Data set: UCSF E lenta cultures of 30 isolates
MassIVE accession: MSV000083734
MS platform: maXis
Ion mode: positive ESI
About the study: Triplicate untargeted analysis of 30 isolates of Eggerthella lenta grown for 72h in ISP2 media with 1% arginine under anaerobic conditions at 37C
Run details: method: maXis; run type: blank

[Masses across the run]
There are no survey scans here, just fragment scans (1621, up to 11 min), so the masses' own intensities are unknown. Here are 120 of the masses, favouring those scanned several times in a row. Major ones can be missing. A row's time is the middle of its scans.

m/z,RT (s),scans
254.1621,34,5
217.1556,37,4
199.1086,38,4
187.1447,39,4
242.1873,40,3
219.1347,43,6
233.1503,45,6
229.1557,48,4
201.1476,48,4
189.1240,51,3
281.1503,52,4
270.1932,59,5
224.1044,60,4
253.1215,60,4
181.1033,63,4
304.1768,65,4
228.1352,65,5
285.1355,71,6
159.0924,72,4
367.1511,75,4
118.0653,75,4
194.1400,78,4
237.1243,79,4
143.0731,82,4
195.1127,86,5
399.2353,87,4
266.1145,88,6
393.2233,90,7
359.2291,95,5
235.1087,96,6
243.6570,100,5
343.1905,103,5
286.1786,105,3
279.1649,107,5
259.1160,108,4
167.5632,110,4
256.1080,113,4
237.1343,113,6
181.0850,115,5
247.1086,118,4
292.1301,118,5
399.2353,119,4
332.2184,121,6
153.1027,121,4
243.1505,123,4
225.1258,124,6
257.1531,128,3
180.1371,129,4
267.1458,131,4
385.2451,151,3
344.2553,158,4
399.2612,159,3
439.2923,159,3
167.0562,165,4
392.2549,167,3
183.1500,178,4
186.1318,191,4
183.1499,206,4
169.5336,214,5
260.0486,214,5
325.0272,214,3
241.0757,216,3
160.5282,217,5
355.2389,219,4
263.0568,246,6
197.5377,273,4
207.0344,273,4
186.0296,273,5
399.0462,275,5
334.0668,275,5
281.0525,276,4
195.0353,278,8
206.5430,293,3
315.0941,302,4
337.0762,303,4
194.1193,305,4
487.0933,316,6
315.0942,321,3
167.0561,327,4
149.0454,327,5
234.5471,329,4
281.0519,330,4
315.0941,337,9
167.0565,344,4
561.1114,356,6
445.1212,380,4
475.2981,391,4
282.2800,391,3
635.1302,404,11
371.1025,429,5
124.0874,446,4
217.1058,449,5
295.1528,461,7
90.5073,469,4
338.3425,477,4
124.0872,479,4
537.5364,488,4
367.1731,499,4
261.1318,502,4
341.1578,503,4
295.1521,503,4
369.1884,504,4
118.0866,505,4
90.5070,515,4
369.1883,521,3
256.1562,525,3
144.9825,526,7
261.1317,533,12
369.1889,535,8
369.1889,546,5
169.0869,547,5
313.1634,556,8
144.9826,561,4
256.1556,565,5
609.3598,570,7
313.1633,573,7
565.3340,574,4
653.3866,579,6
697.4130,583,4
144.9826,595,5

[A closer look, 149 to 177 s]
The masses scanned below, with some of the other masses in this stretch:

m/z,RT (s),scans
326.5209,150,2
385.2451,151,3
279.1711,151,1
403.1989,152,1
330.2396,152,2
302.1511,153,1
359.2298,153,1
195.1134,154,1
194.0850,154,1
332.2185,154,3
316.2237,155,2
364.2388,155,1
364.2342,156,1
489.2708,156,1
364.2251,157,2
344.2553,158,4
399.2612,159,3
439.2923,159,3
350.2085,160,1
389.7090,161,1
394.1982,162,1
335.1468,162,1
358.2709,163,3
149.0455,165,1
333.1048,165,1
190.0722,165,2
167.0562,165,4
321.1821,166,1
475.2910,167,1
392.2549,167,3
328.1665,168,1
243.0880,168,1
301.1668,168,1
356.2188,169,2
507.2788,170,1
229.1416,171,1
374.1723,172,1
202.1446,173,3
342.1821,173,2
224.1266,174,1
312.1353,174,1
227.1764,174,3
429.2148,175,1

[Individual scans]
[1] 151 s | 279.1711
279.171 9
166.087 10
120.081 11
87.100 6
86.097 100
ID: Tentatively H-Leu-Phe-OH, CC(C)CC(N)C(=O)NC(Cc1ccccc1)C(=O)O or a related isomer (C15H22N2O3, [M+H]+). Estimated probability 0.52.
Peak formulas, by exact mass:
86.097 C5H12N+
120.081 C8H10N+
166.087 C9H12NO2+
279.171 C15H23N2O3+ precursor

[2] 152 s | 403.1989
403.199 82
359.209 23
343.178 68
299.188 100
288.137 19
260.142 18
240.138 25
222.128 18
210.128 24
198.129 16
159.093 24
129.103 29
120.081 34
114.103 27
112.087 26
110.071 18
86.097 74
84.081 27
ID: Losses from the precursor: CO2 to 359.209, C2H4O2 to 343.178. Small ions: 129.103 C6H13N2O+, 120.081 C8H10N+, 110.071 C5H8N3+, 86.097 C5H12N+, 84.081 C5H10N+. Possible markers: 120.081 (phenylalanine immonium), 110.071 (histidine immonium), 86.097 (leucine or isoleucine immonium). Candidate ion formulas, none certain: C20H27N4O5+ 0.21. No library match.

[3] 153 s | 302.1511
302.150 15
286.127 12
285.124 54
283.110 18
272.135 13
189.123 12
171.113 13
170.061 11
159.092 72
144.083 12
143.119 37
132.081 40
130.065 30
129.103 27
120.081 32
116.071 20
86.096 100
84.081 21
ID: Tentatively trp-pro, NC(Cc1c[nH]c2ccccc12)C(=O)N1CCCC1C(=O)O or a related isomer (C16H19N3O3, [M+H]+). Estimated probability 0.60. Class: Carboxylic acids and derivatives.
Peak formulas, by exact mass:
84.081 C5H10N+
86.096 C5H12N+
116.071 C5H10NO2+
120.081 C8H10N+
129.103 C6H13N2O+
130.065 C9H8N+
132.081 C9H10N+
143.119 C7H15N2O+
159.092 C10H11N2+
170.061 C11H8NO+
171.113 C8H15N2O2+
285.124 C16H17N2O3+ (loss of NH3)
302.150 C16H20N3O3+ precursor

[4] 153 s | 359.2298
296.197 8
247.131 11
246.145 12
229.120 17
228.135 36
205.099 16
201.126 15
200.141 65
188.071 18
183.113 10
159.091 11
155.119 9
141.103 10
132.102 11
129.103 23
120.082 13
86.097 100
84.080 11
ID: Tentatively Leu-Asn-Ile, CCC(C)C(NC(=O)C(CC(N)=O)NC(=O)C(N)CC(C)C)C(=O)O or a related isomer (C16H30N4O5, [M+H]+). Estimated probability 0.51.
Peak formulas, by exact mass:
84.080 C5H10N+
86.097 C5H12N+
120.082 C8H10N+
129.103 C6H13N2O+
132.102 C6H14NO2+
141.103 C7H13N2O+
155.119 C8H15N2O+
183.113 C9H15N2O2+
188.071 C11H10NO2+
200.141 C9H18N3O2+
228.135 C10H18N3O3+
229.120 C10H17N2O4+
246.145 C10H20N3O4+
247.131 C13H17N3O2+•
296.197 C15H26N3O3+ (loss of CH5NO2)

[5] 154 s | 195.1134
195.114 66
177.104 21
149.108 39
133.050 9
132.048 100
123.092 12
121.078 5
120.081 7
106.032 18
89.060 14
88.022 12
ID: Ion C10H15N2O2+, likely [M+H]+ of C10H14N2O2; structure open.

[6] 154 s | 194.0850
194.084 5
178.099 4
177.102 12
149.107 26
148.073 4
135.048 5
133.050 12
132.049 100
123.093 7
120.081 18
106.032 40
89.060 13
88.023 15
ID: Ion formula probably C7H16NO3S+. Estimated probability 0.58.
Peak formulas, by exact mass:
88.023 C3H6NS+
89.060 C4H9O2+
106.032 C3H8NOS+ (loss of C4H8O2)
132.049 C5H10NOS+ (loss of C2H6O2)
135.048 C5H11O2S+ (loss of C2H5NO)
194.084 C7H16NO3S+ precursor

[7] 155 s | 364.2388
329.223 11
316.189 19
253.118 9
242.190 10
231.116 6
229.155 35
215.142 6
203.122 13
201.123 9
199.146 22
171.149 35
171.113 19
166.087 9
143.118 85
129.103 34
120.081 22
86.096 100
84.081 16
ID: Small ions: 120.081 C8H10N+, 86.096 C5H12N+, 84.081 C5H10N+. Possible markers: 120.081 (phenylalanine immonium), 86.096 (leucine or isoleucine immonium), 84.081 (lysine or pipecolate immonium). Formula: undetermined. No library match.

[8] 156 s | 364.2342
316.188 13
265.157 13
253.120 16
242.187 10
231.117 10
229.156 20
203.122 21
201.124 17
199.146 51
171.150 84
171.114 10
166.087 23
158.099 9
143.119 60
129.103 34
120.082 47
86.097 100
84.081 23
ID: Small ions: 171.150 C9H19N2O+, 129.103 C6H13N2O+, 120.082 C8H10N+, 86.097 C5H12N+, 84.081 C5H10N+. Possible markers: 120.082 (phenylalanine immonium), 86.097 (leucine or isoleucine immonium), 84.081 (lysine or pipecolate immonium). Formula: undetermined. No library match.

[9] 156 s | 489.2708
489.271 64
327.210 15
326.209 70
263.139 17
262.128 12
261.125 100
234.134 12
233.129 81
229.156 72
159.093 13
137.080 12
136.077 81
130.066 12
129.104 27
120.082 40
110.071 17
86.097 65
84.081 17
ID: Tentatively CC(C)CC(N)C(=O)N1CCCC1C(=O)NC(Cc1ccc(O)cc1)C(=O)N1CCCC1C(=O)O or a related isomer (C25H36N4O6, [M+H]+). Estimated probability 0.51. Class: Polypeptides.
Peak formulas, by exact mass:
84.081 C5H10N+
86.097 C5H12N+
110.071 C5H8N3+
120.082 C8H10N+
129.104 C6H13N2O+
130.066 C9H8N+
136.077 C8H10NO+
159.093 C10H11N2+
229.156 C11H21N2O3+
233.129 C13H17N2O2+
261.125 C14H17N2O3+
263.139 C14H19N2O3+
326.209 C16H28N3O4+
489.271 C25H37N4O6+ precursor

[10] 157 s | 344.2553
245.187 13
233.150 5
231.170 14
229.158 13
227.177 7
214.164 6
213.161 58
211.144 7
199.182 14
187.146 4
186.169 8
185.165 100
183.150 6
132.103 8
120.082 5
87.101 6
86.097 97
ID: Tentatively Val-Leu-Ile, CCC(C)C(NC(=O)C(CC(C)C)NC(=O)C(N)C(C)C)C(=O)O or a related isomer (C17H33N3O4, [M+H]+). Estimated probability 0.51. Class: Polypeptides.
Peak formulas, by exact mass:
86.097 C5H12N+
120.082 C8H10N+
132.103 C6H14NO2+
183.150 C10H19N2O+
185.165 C10H21N2O+
199.182 C11H23N2O+
211.144 C11H19N2O2+
213.161 C11H21N2O2+
227.177 C12H23N2O2+
229.158 C14H19N3+•
231.170 C11H23N2O3+
233.150 C10H21N2O4+
245.187 C12H25N2O3+ (loss of C5H9NO)

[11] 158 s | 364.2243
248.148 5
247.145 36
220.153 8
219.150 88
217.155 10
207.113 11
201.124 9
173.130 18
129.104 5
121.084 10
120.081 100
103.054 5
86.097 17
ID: Tentatively Val-Phe-Val, CC(C)C(N)C(=O)NC(Cc1ccccc1)C(=O)NC(C(=O)O)C(C)C or a related isomer (C19H29N3O4, [M+H]+). Estimated probability 0.52.
Peak formulas, by exact mass:
86.097 C5H12N+
103.054 C8H7+
120.081 C8H10N+
173.130 C8H17N2O2+
201.124 C9H17N2O3+
207.113 C11H15N2O2+
217.155 C10H21N2O3+
219.150 C13H19N2O+
247.145 C14H19N2O2+

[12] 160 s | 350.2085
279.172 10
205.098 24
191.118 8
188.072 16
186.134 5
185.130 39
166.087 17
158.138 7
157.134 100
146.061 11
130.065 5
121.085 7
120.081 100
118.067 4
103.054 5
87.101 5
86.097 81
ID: Tentatively Ala-Leu-Phe, CC(C)CC(NC(=O)C(C)N)C(=O)NC(Cc1ccccc1)C(=O)O or a related isomer (C18H27N3O4, [M+H]+). Estimated probability 0.53.
Peak formulas, by exact mass:
86.097 C5H12N+
103.054 C8H7+
120.081 C8H10N+
130.065 C9H8N+
146.061 C9H8NO+
157.134 C8H17N2O+
166.087 C9H12NO2+
188.072 C11H10NO2+
191.118 C11H15N2O+
205.098 C11H13N2O2+
279.172 C15H23N2O3+ (loss of C3H5NO)
Possible structures for C18H27N3O4 [M+H]+ (probability):
Ala-Leu-Phe, CC(C)CC(NC(=O)C(C)N)C(=O)NC(Cc1ccccc1)C(=O)O 40%
Ala-Ile-Phe, CCC(C)C(NC(=O)C(C)N)C(=O)NC(Cc1ccccc1)C(=O)O 4%
Ala-Phe-Leu, CC(C)CC(NC(=O)C(Cc1ccccc1)NC(=O)C(C)N)C(=O)O 3%
other 53%

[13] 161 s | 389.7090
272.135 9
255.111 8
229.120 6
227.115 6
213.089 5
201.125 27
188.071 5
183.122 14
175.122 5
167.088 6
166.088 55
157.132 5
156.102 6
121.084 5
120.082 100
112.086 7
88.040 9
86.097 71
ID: Small ions: 166.088 C9H12NO2+, 120.082 C8H10N+, 112.086 C5H10N3+, 88.040 C3H6NO2+, 86.097 C5H12N+. Possible markers: 120.082 (phenylalanine immonium), 86.097 (leucine or isoleucine immonium). Formula: undetermined. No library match.

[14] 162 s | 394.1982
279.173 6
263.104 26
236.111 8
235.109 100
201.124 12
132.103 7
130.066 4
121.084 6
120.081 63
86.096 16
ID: Ion C19H28N3O6+, likely [M+H]+ of C19H27N3O6; structure open. Estimated probability 0.98.
Peak formulas, by exact mass:
86.096 C5H12N+
120.081 C8H10N+
130.066 C9H8N+
132.103 C6H14NO2+
201.124 C9H17N2O3+
235.109 C12H15N2O3+
263.104 C13H15N2O4+
Possible structures for C19H27N3O6 [M+H]+ (probability):
Asp-Phe-Leu, CC(C)CC(NC(=O)C(Cc1ccccc1)NC(=O)C(N)CC(=O)O)C(=O)O 11%
Asp-Phe-Ile, CCC(C)C(NC(=O)C(Cc1ccccc1)NC(=O)C(N)CC(=O)O)C(=O)O 8%
other 81%

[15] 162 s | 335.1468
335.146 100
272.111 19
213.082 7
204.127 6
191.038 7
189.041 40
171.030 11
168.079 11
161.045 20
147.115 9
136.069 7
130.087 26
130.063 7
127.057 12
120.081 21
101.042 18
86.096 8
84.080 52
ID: [M+H]+ of C14H26N2O3S2; best candidate, uncertain: Lipoyllysine, NC(CCCCNC(=O)CCCCC1CCSS1)C(=O)O. Estimated probability 0.60. Class: Dithiolanes.
Peak formulas, by exact mass:
84.080 C5H10N+
86.096 C5H12N+
101.042 C5H9S+
120.081 C8H10N+
130.087 C6H12NO2+
161.045 C7H13S2+
168.079 C9H12O3+•
171.030 C8H11S2+
189.041 C8H13OS2+
204.127 C12H16N2O+•
213.082 C10H15NO2S+•
335.146 C14H27N2O3S2+ precursor
Possible structures for C14H26N2O3S2 [M+H]+ (probability):
Lipoyllysine, NC(CCCCNC(=O)CCCCC1CCSS1)C(=O)O 60%
6-amino-2-[5-(dithiolan-3-yl)pentanoylamino]hexanoic acid, NCCCCC(NC(=O)CCCCC1CCSS1)C(=O)O 5%
other 35%

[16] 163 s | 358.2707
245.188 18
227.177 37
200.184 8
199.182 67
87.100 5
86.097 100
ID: Ion C18H36N3O4+, likely [M+H]+ of C18H35N3O4; structure open. Estimated probability 0.97.
Peak formulas, by exact mass:
86.097 C5H12N+
199.182 C11H23N2O+
227.177 C12H23N2O2+
245.188 C12H25N2O3+
Possible structures for C18H35N3O4 [M+H]+ (probability):
Leu-leu-leu, CC(C)CC(N)C(=O)NC(CC(C)C)C(=O)NC(CC(C)C)C(=O)O 15%
Ile-Ile-Ile, CCC(C)C(N)C(=O)NC(C(=O)NC(C(=O)O)C(C)CC)C(C)CC 4%
other 81%

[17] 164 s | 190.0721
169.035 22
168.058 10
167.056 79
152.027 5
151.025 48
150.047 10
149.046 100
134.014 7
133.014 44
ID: Reads as siloxane background ion. Estimated probability 0.95.

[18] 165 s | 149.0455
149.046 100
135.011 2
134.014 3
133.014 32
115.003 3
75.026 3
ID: Ion C6H13S2+, likely [M+H]+ of C6H12S2; structure open. Estimated probability 0.82.
Peak formulas, by exact mass:
75.026 C3H7S+ (loss of C3H6S)
133.014 C5H9S2+ (loss of CH4)
149.046 C6H13S2+ precursor
Possible structures for C6H12S2 [M+H]+ (probability):
2,2-dimethyl-1,3-dithiane, CC1(C)SCCCS1 28%
Allyl propyl disulfide, C=CCSSCCC 7%
1-Propenyl propyl disulfide, CC=CSSCCC 4%
other 61%

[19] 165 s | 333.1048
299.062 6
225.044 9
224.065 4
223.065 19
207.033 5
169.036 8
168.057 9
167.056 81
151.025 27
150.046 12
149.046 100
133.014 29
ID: Reads as siloxane background ion. Estimated probability 0.95.

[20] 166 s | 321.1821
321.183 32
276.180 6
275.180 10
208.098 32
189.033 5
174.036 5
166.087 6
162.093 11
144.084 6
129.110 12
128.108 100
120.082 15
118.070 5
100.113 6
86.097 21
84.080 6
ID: Ion C17H25N2O4+, likely [M+H]+ of C17H24N2O4; structure open. A better scan would help confirm this. Estimated probability 0.78.
Peak formulas, by exact mass:
84.080 C5H10N+
86.097 C5H12N+
100.113 C6H14N+
128.108 C7H14NO+
166.087 C9H12NO2+
208.098 C11H14NO3+
321.183 C17H25N2O4+ precursor

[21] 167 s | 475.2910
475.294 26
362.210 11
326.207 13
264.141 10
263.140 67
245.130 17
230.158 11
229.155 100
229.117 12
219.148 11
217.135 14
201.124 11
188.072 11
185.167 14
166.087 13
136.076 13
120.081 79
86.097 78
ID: Ion formula probably C25H39N4O5+. Estimated probability 0.69.
Peak formulas, by exact mass:
86.097 C5H12N+
120.081 C8H10N+
136.076 C8H10NO+
166.087 C9H12NO2+
188.072 C11H10NO2+
201.124 C9H17N2O3+
217.135 C13H17N2O+
229.155 C11H21N2O3+
245.130 C14H17N2O2+
263.140 C14H19N2O3+
326.207 C16H28N3O4+
362.210 C19H28N3O4+
475.294 C25H39N4O5+ precursor

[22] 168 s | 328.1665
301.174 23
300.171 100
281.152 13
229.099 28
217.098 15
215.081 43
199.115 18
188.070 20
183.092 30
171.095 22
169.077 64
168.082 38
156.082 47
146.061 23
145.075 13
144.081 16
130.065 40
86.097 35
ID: Ion C18H22N3O3+, likely [M+H]+ of C18H21N3O3; structure open. Estimated probability 0.78.
Peak formulas, by exact mass:
86.097 C5H12N+
130.065 C9H8N+
144.081 C10H10N+
146.061 C9H8NO+
156.082 C11H10N+
168.082 C12H10N+
169.077 C11H9N2+
183.092 C12H11N2+
188.070 C11H10NO2+
217.098 C12H13N2O2+
229.099 C13H13N2O2+ (loss of C5H9NO)
281.152 C17H19N3O+•
300.171 C17H22N3O2+ (loss of CO)
Possible structures for C18H21N3O3 [M+H]+ (probability):
CC(C)C1NCC2c3[nH]c4ccccc4c3CC(C(=O)O)N2C1=O (in silico) 12%
other 88%

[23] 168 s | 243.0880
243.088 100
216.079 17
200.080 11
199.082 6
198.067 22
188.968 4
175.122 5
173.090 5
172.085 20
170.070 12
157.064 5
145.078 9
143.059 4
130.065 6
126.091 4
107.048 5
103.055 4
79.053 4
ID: [M+H]+ of C12H10N4O2; best candidate, uncertain: lumichrome, Cc1cc2nc3[nH]c(=O)[nH]c(=O)c3nc2cc1C.

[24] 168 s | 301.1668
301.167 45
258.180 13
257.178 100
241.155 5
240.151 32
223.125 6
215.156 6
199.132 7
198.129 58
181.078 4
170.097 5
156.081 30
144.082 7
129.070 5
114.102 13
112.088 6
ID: Ion formula probably C16H21N4O2+. Estimated probability 0.58.
Peak formulas, by exact mass:
112.088 C5H10N3+
114.102 C5H12N3+
129.070 C10H9+
144.082 C10H10N+
156.081 C11H10N+
170.097 C12H12N+
198.129 C14H16N+
215.156 C14H19N2+ (loss of C2H2N2O2)
223.125 C15H15N2+ (loss of CH6N2O2)
240.151 C15H18N3+ (loss of CH3NO2)
257.178 C15H21N4+ (loss of CO2)
301.167 C16H21N4O2+ precursor

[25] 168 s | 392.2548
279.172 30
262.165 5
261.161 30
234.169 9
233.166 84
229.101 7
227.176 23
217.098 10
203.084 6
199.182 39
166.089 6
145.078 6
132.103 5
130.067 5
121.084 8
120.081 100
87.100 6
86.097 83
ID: Ion C21H34N3O4+, likely [M+H]+ of C21H33N3O4; structure open. Estimated probability 0.97.
Peak formulas, by exact mass:
86.097 C5H12N+
120.081 C8H10N+
132.103 C6H14NO2+
199.182 C11H23N2O+
217.098 C12H13N2O2+
227.176 C12H23N2O2+
233.166 C14H21N2O+
261.161 C15H21N2O2+
279.172 C15H23N2O3+
Possible structures for C21H33N3O4 [M+H]+ (probability):
Leu-Leu-Phe, CC(C)CC(N)C(=O)NC(CC(C)C)C(=O)NC(Cc1ccccc1)C(=O)O 14%
Ile-Leu-Phe, CCC(C)C(N)C(=O)NC(CC(C)C)C(=O)NC(Cc1ccccc1)C(=O)O 5%
Ile-Ile-Phe, CCC(C)C(N)C(=O)NC(C(=O)NC(Cc1ccccc1)C(=O)O)C(C)CC 4%
Leu-Ile-Phe, CCC(C)C(NC(=O)C(N)CC(C)C)C(=O)NC(Cc1ccccc1)C(=O)O 3%
other 74%

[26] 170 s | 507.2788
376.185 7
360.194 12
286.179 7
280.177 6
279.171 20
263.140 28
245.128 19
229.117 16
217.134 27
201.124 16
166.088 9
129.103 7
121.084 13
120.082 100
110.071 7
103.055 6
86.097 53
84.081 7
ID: Small ions: 166.088 C9H12NO2+, 129.103 C6H13N2O+, 120.082 C8H10N+, 110.071 C5H8N3+, 103.055 C8H7+, 86.097 C5H12N+, 84.081 C5H10N+. Possible markers: 120.082 (phenylalanine immonium), 86.097 (leucine or isoleucine immonium). Formula: undetermined. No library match.

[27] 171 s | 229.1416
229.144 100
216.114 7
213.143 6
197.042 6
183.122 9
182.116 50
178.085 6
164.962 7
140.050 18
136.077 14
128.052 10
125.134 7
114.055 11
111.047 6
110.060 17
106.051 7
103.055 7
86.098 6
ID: Formula: undetermined. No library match.

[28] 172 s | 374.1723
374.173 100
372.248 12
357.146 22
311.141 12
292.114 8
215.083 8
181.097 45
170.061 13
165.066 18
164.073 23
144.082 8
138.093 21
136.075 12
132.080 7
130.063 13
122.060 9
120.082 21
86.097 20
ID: Ion C19H24N3O5+, likely [M+H]+ of C19H23N3O5; structure open. Estimated probability 0.77.
Peak formulas, by exact mass:
86.097 C5H12N+
122.060 C7H8NO+
138.093 C8H12NO+
144.082 C10H10N+
165.066 C8H9N2O2+
170.061 C11H8NO+
181.097 C9H13N2O2+
215.083 C12H11N2O2+
311.141 C18H19N2O3+ (loss of CH5NO2)
357.146 C19H21N2O5+ (loss of NH3)
374.173 C19H24N3O5+ precursor

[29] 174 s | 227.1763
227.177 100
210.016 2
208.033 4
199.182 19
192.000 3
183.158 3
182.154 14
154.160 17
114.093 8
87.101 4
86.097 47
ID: Ion C12H23N2O2+, likely [M+H]+ of C12H22N2O2; structure open. A better scan would help confirm this. Estimated probability 0.84.
Peak formulas, by exact mass:
86.097 C5H12N+
154.160 C10H20N+ (loss of C2H3NO2)
182.154 C11H20NO+ (loss of CH3NO)
199.182 C11H23N2O+ (loss of CO)
227.177 C12H23N2O2+ precursor
Possible structures (probability):
Cyclo(L-leucyl-leucyl), CC(C)CC1NC(=O)C(CC(C)C)NC1=O as [M+H]+ 18%
Cyclo-(Leu-Ile), CCC(C)C1N=C(O)C(CC(C)C)N=C1O as [M+H]+ 16%
Leucylleucine, CC(C)CC(N)C(=O)NC(CC(C)C)C(=O)O as [M+H-H2O]+ 6%
other 60%

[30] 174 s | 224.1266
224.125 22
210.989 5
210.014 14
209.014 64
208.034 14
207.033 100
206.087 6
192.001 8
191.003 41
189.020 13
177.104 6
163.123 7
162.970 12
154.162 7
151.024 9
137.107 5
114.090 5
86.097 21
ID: Composition C10H19NNaO3+; not identified further. Another ion of the same compound would help confirm this. Some main peaks are unassigned, so the spectrum may be mixed.

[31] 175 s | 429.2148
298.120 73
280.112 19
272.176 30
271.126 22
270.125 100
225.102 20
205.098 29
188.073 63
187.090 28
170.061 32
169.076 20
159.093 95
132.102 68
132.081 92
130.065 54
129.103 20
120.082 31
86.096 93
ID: Ion C22H29N4O5+, likely [M+H]+ of C22H28N4O5; structure open. Estimated probability 0.81.
Peak formulas, by exact mass:
86.096 C5H12N+
129.103 C6H13N2O+
130.065 C9H8N+
132.081 C9H10N+
132.102 C6H14NO2+
159.093 C10H11N2+
169.076 C11H9N2+
170.061 C11H8NO+
205.098 C11H13N2O2+
225.102 C14H13N2O+
270.125 C15H16N3O2+
272.176 C16H22N3O+
280.112 C21H14N+
298.120 C16H16N3O3+

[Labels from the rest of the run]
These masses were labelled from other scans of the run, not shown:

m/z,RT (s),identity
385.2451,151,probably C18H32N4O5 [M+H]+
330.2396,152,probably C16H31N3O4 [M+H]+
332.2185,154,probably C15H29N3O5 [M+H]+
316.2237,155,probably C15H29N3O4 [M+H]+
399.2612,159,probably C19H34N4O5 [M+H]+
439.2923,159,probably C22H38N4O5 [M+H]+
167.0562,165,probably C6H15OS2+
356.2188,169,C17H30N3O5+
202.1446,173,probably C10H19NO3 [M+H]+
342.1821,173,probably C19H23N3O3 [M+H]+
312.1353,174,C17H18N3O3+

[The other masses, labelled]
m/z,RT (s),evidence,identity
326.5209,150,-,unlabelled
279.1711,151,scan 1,"tentatively H-Leu-Phe-OH or an isomer, C15H22N2O3 [M+H]+"
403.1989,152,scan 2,unlabelled
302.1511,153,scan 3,"tentatively trp-pro or an isomer, C16H19N3O3 [M+H]+"
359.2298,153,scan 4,"tentatively Leu-Asn-Ile or an isomer, C16H30N4O5 [M+H]+"
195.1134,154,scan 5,probably C10H14N2O2 [M+H]+
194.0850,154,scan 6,tentatively C7H16NO3S+
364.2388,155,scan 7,unlabelled
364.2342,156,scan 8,unlabelled
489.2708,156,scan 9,"tentatively CC(C)CC(N)C(=O)N1CCCC1C(=O)NC(Cc1ccc(O)cc1)C(=O)N1CCCC1C(=O)O or an isomer, C25H36N4O6 [M+H]+"
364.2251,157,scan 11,"tentatively Val-Phe-Val or an isomer, C19H29N3O4 [M+H]+"
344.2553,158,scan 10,"tentatively Val-Leu-Ile or an isomer, C17H33N3O4 [M+H]+"
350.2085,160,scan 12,"tentatively Ala-Leu-Phe or an isomer, C18H27N3O4 [M+H]+"
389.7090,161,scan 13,unlabelled
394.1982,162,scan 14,probably C19H27N3O6 [M+H]+
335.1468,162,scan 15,"tentatively Lipoyllysine, C14H26N2O3S2 [M+H]+"
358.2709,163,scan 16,probably C18H35N3O4 [M+H]+
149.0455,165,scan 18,probably C6H12S2 [M+H]+
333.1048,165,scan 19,probably a siloxane background ion
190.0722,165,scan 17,probably a siloxane background ion
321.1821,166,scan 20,probably C17H24N2O4 [M+H]+
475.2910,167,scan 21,tentatively C25H39N4O5+
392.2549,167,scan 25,probably C21H33N3O4 [M+H]+
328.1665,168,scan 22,probably C18H21N3O3 [M+H]+
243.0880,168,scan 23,"tentatively lumichrome, C12H10N4O2 [M+H]+"
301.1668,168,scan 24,tentatively C16H21N4O2+
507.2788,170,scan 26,unlabelled
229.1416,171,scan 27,unlabelled
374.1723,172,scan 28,probably C19H23N3O5 [M+H]+
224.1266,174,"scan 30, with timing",probably [M+Na]+ of the molecule that gives 202.1446 (C10H19NO3)
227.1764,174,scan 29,probably C12H22N2O2 [M+H]+
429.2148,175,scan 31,probably C22H28N4O5 [M+H]+

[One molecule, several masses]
- At 173 s, 2 masses probably come from one molecule, C10H19NO3: 202.1446 [M+H]+ and 224.1266 [M+Na]+.